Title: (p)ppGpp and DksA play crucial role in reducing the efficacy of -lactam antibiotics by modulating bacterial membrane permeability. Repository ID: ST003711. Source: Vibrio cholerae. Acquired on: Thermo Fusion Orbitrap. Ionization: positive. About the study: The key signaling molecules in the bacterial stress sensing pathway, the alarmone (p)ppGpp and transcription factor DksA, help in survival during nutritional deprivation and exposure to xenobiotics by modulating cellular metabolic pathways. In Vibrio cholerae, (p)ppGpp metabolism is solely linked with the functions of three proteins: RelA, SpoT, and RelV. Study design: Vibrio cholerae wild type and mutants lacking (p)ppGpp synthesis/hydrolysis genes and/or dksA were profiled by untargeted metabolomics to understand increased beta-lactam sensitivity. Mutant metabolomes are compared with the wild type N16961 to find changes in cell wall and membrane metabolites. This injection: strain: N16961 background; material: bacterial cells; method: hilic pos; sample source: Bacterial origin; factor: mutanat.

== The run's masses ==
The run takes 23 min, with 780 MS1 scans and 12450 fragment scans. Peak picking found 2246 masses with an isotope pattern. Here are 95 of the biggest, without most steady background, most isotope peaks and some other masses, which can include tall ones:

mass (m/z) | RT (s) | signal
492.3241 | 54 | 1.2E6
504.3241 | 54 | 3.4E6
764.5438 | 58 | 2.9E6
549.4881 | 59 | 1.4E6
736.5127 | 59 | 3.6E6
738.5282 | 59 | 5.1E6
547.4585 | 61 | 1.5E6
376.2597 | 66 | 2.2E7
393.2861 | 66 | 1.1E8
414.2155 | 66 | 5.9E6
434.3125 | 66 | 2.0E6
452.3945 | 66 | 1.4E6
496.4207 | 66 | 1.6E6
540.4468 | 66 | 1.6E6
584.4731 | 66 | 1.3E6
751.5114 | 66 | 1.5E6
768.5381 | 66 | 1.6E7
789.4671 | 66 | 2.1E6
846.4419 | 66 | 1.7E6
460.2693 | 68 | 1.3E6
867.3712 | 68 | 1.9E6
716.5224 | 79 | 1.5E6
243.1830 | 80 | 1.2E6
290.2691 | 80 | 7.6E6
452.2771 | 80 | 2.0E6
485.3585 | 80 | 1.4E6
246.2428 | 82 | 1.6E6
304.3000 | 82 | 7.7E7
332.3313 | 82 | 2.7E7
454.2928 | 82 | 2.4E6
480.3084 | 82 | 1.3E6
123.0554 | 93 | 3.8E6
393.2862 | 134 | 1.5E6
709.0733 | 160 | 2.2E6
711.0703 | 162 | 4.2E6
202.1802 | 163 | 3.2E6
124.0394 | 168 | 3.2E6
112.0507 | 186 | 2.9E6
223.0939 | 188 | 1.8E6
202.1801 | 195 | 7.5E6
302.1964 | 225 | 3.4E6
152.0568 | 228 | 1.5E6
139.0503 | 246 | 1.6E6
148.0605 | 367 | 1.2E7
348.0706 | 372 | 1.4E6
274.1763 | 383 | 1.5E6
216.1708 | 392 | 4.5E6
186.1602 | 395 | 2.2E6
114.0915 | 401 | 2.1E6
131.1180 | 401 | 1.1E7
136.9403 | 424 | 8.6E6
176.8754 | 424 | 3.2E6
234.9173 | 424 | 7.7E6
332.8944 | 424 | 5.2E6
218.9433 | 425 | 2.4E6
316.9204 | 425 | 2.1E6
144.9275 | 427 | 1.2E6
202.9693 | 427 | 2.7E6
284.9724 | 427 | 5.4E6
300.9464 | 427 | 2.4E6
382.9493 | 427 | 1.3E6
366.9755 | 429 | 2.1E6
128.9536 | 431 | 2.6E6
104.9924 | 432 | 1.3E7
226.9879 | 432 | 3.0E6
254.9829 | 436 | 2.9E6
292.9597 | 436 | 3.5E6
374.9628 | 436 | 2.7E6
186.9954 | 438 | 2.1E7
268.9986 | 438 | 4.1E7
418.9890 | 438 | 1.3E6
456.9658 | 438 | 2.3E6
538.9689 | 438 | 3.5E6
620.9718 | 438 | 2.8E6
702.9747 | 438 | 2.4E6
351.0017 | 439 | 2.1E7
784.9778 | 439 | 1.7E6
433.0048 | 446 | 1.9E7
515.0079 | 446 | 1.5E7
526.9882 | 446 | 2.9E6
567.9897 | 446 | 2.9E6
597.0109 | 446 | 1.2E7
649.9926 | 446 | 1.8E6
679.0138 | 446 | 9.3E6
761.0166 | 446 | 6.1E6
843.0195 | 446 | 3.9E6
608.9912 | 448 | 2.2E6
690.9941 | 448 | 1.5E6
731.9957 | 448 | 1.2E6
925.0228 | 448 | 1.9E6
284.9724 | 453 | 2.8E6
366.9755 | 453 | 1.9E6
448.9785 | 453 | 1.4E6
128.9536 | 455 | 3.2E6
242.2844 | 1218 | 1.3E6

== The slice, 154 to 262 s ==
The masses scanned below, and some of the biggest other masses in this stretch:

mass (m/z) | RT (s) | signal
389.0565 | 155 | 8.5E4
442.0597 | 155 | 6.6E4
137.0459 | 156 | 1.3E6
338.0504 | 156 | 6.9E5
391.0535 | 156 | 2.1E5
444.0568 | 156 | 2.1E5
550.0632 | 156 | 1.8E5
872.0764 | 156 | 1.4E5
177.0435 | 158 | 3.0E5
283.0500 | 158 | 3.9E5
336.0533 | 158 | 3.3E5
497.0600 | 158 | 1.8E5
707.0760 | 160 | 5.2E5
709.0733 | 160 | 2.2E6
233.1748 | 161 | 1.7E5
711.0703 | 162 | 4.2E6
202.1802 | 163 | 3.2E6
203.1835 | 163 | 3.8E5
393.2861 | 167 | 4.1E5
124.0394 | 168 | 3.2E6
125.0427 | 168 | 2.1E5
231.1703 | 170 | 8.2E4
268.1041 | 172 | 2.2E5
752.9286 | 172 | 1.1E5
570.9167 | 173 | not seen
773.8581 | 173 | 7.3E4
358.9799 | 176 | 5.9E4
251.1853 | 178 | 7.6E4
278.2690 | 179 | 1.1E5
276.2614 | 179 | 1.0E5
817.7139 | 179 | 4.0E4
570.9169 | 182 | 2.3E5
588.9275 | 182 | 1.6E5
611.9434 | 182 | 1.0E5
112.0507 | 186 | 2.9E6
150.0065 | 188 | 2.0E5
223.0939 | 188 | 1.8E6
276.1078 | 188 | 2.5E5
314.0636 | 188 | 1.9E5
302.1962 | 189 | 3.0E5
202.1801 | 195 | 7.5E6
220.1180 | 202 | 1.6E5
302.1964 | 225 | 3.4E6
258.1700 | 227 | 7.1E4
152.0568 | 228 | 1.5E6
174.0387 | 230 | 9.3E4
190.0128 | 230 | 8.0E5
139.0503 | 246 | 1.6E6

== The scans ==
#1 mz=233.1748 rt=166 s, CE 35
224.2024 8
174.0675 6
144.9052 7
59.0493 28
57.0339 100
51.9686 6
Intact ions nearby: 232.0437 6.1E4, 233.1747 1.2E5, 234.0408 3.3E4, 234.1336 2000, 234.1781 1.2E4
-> Tentative composition C12H25O4+. Estimated probability 0.89.
Possible structures (probability):
  Tetrapropylene glycol, CC(O)COC(C)COC(C)COC(C)CO as [M+H-H2O]+, p=0.05
  CC=COC(C)COCC(C)OCC(C)O as [M+H]+ (in silico), p=0.03
  3-[3-(3-prop-2-enoxypropoxy)propoxy]propan-1-ol, C=CCOCCCOCCCOCCCO as [M+H]+, p=0.03
  other, p=0.89
Annotated peaks:
  57.0339 C3H5O+
  59.0493 C3H7O+

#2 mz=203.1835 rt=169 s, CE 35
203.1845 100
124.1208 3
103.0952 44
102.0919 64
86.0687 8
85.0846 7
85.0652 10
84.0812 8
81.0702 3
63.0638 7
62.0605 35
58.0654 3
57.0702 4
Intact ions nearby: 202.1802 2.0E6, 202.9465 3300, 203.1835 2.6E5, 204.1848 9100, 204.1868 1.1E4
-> Composition C11H24NO2+; not identified further. Estimated probability 0.98. Class: Piperidines. What was isolated is the M+1 isotope of that ion.

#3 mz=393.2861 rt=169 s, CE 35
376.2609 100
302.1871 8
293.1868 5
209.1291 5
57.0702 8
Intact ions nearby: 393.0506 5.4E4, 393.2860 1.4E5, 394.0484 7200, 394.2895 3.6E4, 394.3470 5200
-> [M+NH4]+ of C21H33N3O3; best candidate, uncertain: CC(C)(C)C(=O)Nc1cc(NC(=O)C(C)(C)C)cc(NC(=O)C(C)(C)C)c1. Estimated probability 0.65. Class: Benzene and substituted derivatives.
Possible structures for C21H33N3O3 [M+NH4]+ (probability):
  CC(C)(C)C(=O)Nc1cc(NC(=O)C(C)(C)C)cc(NC(=O)C(C)(C)C)c1, p=0.65
  N-[3,5-bis(2-methylbutanoylamino)phenyl]-2-methylbutanamide, CCC(C)C(=O)Nc1cc(NC(=O)C(C)CC)cc(NC(=O)C(C)CC)c1, p=0.05
  other, p=0.30
Annotated peaks:
  57.0702 C4H9+
  209.1291 C11H17N2O2+
  293.1868 C16H25N2O3+
  376.2609 C21H34N3O3+

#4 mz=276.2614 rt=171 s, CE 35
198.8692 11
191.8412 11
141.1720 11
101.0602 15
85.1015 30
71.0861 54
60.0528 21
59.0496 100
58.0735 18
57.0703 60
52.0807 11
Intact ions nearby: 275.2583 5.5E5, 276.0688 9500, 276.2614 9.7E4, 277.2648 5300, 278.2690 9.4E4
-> C16H35O3+; most likely C16H34O3 as [M+H]+. No structure assigned. What was isolated is the M+1 isotope of that ion. Estimated probability 0.89.

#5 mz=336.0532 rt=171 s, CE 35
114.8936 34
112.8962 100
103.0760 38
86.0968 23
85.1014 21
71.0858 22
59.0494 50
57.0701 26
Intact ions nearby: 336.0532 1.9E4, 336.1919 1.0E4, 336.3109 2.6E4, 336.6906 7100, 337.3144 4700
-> Not annotated. The spectrum may be mixed.

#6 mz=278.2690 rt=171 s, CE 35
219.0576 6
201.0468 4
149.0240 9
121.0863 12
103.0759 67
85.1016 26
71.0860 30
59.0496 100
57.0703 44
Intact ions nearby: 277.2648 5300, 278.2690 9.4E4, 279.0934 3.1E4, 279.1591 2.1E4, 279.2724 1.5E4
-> [M+NH4]+ of C15H32O3; a weak lead is 1-[2-(2-methoxyethoxy)ethoxy]decane, CCCCCCCCCCOCCOCCOC or something close to it. Estimated probability 0.52. Class: Organooxygen compounds.
Annotated peaks:
  57.0703 C4H9+
  59.0496 C3H7O+
  71.0860 C5H11+
  85.1016 C6H13+
  103.0759 C5H11O2+
  121.0863 C5H13O3+

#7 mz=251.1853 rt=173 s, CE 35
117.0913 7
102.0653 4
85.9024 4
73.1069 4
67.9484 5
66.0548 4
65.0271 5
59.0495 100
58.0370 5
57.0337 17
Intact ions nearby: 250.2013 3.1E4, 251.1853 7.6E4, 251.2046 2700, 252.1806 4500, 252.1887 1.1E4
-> [M+H]+ of C12H26O5; a weak lead is Tetrapropylene glycol, CC(O)COC(C)COC(C)COC(C)CO or something close to it. Estimated probability 0.51. Class: Organooxygen compounds.
Possible structures for C12H26O5 [M+H]+ (probability):
  Tetrapropylene glycol, CC(O)COC(C)COC(C)COC(C)CO, p=0.38
  CC(O)COCC(C)OC(C)COCC(C)O, p=0.07
  1-[2-[2-(2-hydroxypropoxy)propoxy]propoxy]propan-2-ol, CC(O)COCC(C)OCC(C)OCC(C)O, p=0.06
  3-[3-[3-(3-hydroxypropoxy)propoxy]propoxy]propan-1-ol, OCCCOCCCOCCCOCCCO, p=0.04
  other, p=0.45
Annotated peaks:
  57.0337 C3H5O+
  59.0495 C3H7O+
  117.0913 C6H13O2+

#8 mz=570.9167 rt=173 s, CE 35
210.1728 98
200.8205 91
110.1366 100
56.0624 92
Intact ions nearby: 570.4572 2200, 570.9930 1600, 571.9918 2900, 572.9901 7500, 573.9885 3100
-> Reads as inorganic or metal-containing ion. This scan alone may not settle the call. Estimated probability 0.78.

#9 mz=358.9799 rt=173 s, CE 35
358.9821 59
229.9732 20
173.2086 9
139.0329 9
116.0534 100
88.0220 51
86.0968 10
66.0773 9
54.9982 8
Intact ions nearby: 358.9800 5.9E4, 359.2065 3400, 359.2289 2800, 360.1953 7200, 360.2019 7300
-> Reads as aluminium adduct ion (AlC15H8O7S+). Estimated probability 0.62.

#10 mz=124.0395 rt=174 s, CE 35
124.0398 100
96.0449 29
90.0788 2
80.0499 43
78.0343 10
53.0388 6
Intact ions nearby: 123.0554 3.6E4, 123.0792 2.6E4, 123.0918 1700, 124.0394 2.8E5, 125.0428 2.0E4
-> [M+H]+ of C6H5NO2; probably nicotinic acid, O=C(O)c1cccnc1 or a near isomer. Estimated probability 0.74. Class: Pyridines and derivatives.
Possible structures for C6H5NO2 [M+H]+ (probability):
  nicotinic acid, O=C(O)c1cccnc1, p=0.47
  Isonicotinic acid, O=C(O)c1ccncc1, p=0.07
  1,4-dihydrofuro[3,4-b]pyrrol-6-one, O=C1OCc2cc[nH]c21, p=0.03
  other, p=0.43
Annotated peaks:
  53.0388 C4H5+
  78.0343 C5H4N+
  80.0499 C5H6N+
  96.0449 C5H6NO+
  124.0398 C6H6NO2+ precursor

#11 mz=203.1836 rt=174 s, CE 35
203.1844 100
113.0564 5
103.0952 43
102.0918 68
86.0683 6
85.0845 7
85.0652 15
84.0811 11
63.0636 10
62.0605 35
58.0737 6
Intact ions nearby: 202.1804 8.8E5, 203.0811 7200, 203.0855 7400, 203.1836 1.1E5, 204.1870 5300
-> Composition C11H24NO2+; not identified further. Estimated probability 0.98. Class: Piperidines. What was isolated is the M+1 isotope of that ion.

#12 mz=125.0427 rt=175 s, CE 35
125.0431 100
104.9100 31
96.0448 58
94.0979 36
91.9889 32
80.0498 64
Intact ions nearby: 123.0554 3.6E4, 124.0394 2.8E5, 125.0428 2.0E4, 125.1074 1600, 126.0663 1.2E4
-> [M+H]+ of C6H5NO2; best candidate, uncertain: nicotinic acid, O=C(O)c1cccnc1. Estimated probability 0.69. Class: Pyridines and derivatives. What was isolated is the M+1 isotope of that ion.

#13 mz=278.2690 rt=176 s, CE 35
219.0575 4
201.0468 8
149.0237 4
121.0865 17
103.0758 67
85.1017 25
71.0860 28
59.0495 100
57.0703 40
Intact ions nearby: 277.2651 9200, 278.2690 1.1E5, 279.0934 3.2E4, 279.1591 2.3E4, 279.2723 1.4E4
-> [M+NH4]+ of C15H32O3; a weak lead is 1-[2-(2-methoxyethoxy)ethoxy]decane, CCCCCCCCCCOCCOCCOC or something close to it. Estimated probability 0.52.
Annotated peaks:
  57.0703 C4H9+
  59.0495 C3H7O+
  71.0860 C5H11+
  85.1017 C6H13+
  103.0758 C5H11O2+
  121.0865 C5H13O3+

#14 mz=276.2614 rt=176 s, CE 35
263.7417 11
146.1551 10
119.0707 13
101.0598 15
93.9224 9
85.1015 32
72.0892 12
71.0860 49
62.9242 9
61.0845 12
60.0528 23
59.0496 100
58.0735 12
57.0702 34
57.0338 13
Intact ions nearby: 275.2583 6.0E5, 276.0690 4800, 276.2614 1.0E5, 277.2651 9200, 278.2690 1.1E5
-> C16H35O3+; most likely C16H34O3 as [M+H]+. No structure assigned. What was isolated is the M+1 isotope of that ion. Estimated probability 0.91.

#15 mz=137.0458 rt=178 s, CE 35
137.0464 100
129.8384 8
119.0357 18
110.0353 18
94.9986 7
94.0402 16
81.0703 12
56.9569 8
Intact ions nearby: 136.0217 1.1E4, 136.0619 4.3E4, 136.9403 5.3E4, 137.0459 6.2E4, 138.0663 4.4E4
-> [M+H]+ of C5H4N4O; best candidate, uncertain: Hypoxanthine, Oc1ncnc2nc[nH]c12. Estimated probability 0.65. Class: Imidazopyrimidines. The spectrum may be mixed.
Possible structures for C5H4N4O [M+H]+ (probability):
  Hypoxanthine, Oc1ncnc2nc[nH]c12, p=0.65
  Allopurinol, Oc1ncnc2n[nH]cc12, p=0.07
  other, p=0.28
Annotated peaks:
  94.0402 C4H4N3+
  110.0353 C4H4N3O+
  119.0357 C5H3N4+
  137.0464 C5H5N4O+ precursor

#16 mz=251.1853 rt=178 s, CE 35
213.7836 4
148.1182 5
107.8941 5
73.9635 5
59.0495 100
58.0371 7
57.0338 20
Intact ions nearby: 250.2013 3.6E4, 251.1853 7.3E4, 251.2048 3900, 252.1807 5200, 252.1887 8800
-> [M+H]+ of C12H26O5; best candidate, uncertain: Tetrapropylene glycol, CC(O)COC(C)COC(C)COC(C)CO. Estimated probability 0.65. Class: Organooxygen compounds.
Possible structures for C12H26O5 [M+H]+ (probability):
  Tetrapropylene glycol, CC(O)COC(C)COC(C)COC(C)CO, p=0.65
  CC(O)COC(C)COCC(C)OCC(C)O, p=0.05
  other, p=0.30
Annotated peaks:
  57.0338 C3H5O+
  59.0495 C3H7O+

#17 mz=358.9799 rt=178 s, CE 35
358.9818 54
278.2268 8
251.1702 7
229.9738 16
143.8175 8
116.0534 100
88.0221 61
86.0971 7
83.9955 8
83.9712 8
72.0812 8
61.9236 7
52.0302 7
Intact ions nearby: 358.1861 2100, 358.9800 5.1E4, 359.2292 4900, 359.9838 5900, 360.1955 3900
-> Reads as aluminium adduct ion (AlC15H8O7S+). Estimated probability 0.62.

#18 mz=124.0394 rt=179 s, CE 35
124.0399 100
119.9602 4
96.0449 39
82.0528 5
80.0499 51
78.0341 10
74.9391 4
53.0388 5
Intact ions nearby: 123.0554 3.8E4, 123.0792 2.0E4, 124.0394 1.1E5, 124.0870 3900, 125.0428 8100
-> [M+H]+ of C6H5NO2; probably nicotinic acid, O=C(O)c1cccnc1 or a near isomer. Estimated probability 0.73. Class: Pyridines and derivatives.
Possible structures for C6H5NO2 [M+H]+ (probability):
  nicotinic acid, O=C(O)c1cccnc1, p=0.47
  Isonicotinic acid, O=C(O)c1ccncc1, p=0.07
  1,4-dihydrofuro[3,4-b]pyrrol-6-one, O=C1OCc2cc[nH]c21, p=0.03
  other, p=0.43
Annotated peaks:
  53.0388 C4H5+
  78.0341 C5H4N+
  80.0499 C5H6N+
  96.0449 C5H6NO+
  124.0399 C6H6NO2+ precursor

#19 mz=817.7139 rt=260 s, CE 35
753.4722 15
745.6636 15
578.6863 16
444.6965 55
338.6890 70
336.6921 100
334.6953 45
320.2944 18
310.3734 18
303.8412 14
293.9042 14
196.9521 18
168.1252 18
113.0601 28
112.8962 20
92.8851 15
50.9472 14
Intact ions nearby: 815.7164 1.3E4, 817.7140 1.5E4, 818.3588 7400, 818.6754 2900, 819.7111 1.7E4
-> Not annotated.

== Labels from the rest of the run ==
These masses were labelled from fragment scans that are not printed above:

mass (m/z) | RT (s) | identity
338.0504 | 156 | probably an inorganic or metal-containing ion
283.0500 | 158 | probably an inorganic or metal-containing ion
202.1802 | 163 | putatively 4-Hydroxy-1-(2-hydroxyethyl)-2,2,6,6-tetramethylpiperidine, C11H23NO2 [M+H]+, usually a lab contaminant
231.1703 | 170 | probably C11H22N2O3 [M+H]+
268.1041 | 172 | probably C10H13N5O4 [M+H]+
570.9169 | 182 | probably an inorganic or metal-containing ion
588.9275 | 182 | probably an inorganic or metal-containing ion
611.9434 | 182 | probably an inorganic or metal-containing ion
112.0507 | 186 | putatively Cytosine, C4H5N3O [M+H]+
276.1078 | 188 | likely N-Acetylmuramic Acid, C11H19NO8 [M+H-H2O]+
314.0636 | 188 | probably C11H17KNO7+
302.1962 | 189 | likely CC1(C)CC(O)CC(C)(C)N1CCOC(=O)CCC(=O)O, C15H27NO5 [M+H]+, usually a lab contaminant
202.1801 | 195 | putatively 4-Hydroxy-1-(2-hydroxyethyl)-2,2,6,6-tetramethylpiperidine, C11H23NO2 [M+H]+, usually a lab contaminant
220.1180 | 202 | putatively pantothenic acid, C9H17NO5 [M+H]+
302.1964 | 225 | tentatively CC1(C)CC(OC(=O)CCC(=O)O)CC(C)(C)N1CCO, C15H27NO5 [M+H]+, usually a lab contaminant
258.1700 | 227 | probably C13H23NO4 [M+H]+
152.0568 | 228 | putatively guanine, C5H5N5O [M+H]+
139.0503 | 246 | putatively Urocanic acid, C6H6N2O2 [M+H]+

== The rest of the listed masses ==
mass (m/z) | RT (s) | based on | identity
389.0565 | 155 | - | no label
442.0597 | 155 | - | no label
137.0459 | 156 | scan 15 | tentatively Hypoxanthine, C5H4N4O [M+H]+ (the spectrum may be mixed)
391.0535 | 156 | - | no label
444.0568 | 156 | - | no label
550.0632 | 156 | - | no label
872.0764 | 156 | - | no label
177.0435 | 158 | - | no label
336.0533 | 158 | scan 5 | no label
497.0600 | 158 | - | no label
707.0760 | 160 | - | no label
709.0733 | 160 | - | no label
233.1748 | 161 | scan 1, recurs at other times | tentatively C12H25O4+ (perhaps background, or a peak's tail)
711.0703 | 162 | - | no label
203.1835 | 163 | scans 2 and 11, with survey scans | probably an isotope peak of 202.1802
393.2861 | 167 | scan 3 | tentatively CC(C)(C)C(=O)Nc1cc(NC(=O)C(C)(C)C)cc(NC(=O)C(C)(C)C)c1, C21H33N3O3 [M+NH4]+, usually a lab contaminant
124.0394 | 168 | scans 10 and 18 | likely nicotinic acid or an isomer, C6H5NO2 [M+H]+
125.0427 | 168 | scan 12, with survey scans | probably an isotope peak of 124.0394
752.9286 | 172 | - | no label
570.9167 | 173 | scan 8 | probably an inorganic or metal-containing ion (not in the survey scan, so doubtful)
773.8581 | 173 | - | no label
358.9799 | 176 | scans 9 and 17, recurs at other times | probably an aluminium adduct ion (perhaps background, or a peak's tail)
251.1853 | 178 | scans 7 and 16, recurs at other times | tentatively Tetrapropylene glycol or an isomer, C12H26O5 [M+H]+, usually a lab contaminant (perhaps background, or a peak's tail)
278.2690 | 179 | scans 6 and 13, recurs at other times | tentatively 1-[2-(2-methoxyethoxy)ethoxy]decane or an isomer, C15H32O3 [M+NH4]+, usually a lab contaminant (perhaps background, or a peak's tail)
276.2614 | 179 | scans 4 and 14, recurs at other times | perhaps an isotope peak of C16H35O3+ (perhaps background, or a peak's tail)
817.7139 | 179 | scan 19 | no label
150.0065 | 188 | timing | probably [M+K]+ of the molecule that gives 112.0507 (putatively Cytosine)
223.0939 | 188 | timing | probably [2M+H]+ of the molecule that gives 112.0507 (putatively Cytosine)
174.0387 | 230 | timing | probably [M+Na]+ of the molecule that gives 152.0568 (putatively guanine)
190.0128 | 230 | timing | probably [M+K]+ of the molecule that gives 152.0568 (putatively guanine)

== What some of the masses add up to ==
- At 186 s, 3 masses probably come from one molecule, putatively Cytosine (C4H5N3O): 112.0507 [M+H]+, 150.0065 [M+K]+ and 223.0939 [2M+H]+.
- At 228 s, 3 masses probably come from one molecule, putatively guanine (C5H5N5O): 152.0568 [M+H]+, 174.0387 [M+Na]+ and 190.0128 [M+K]+.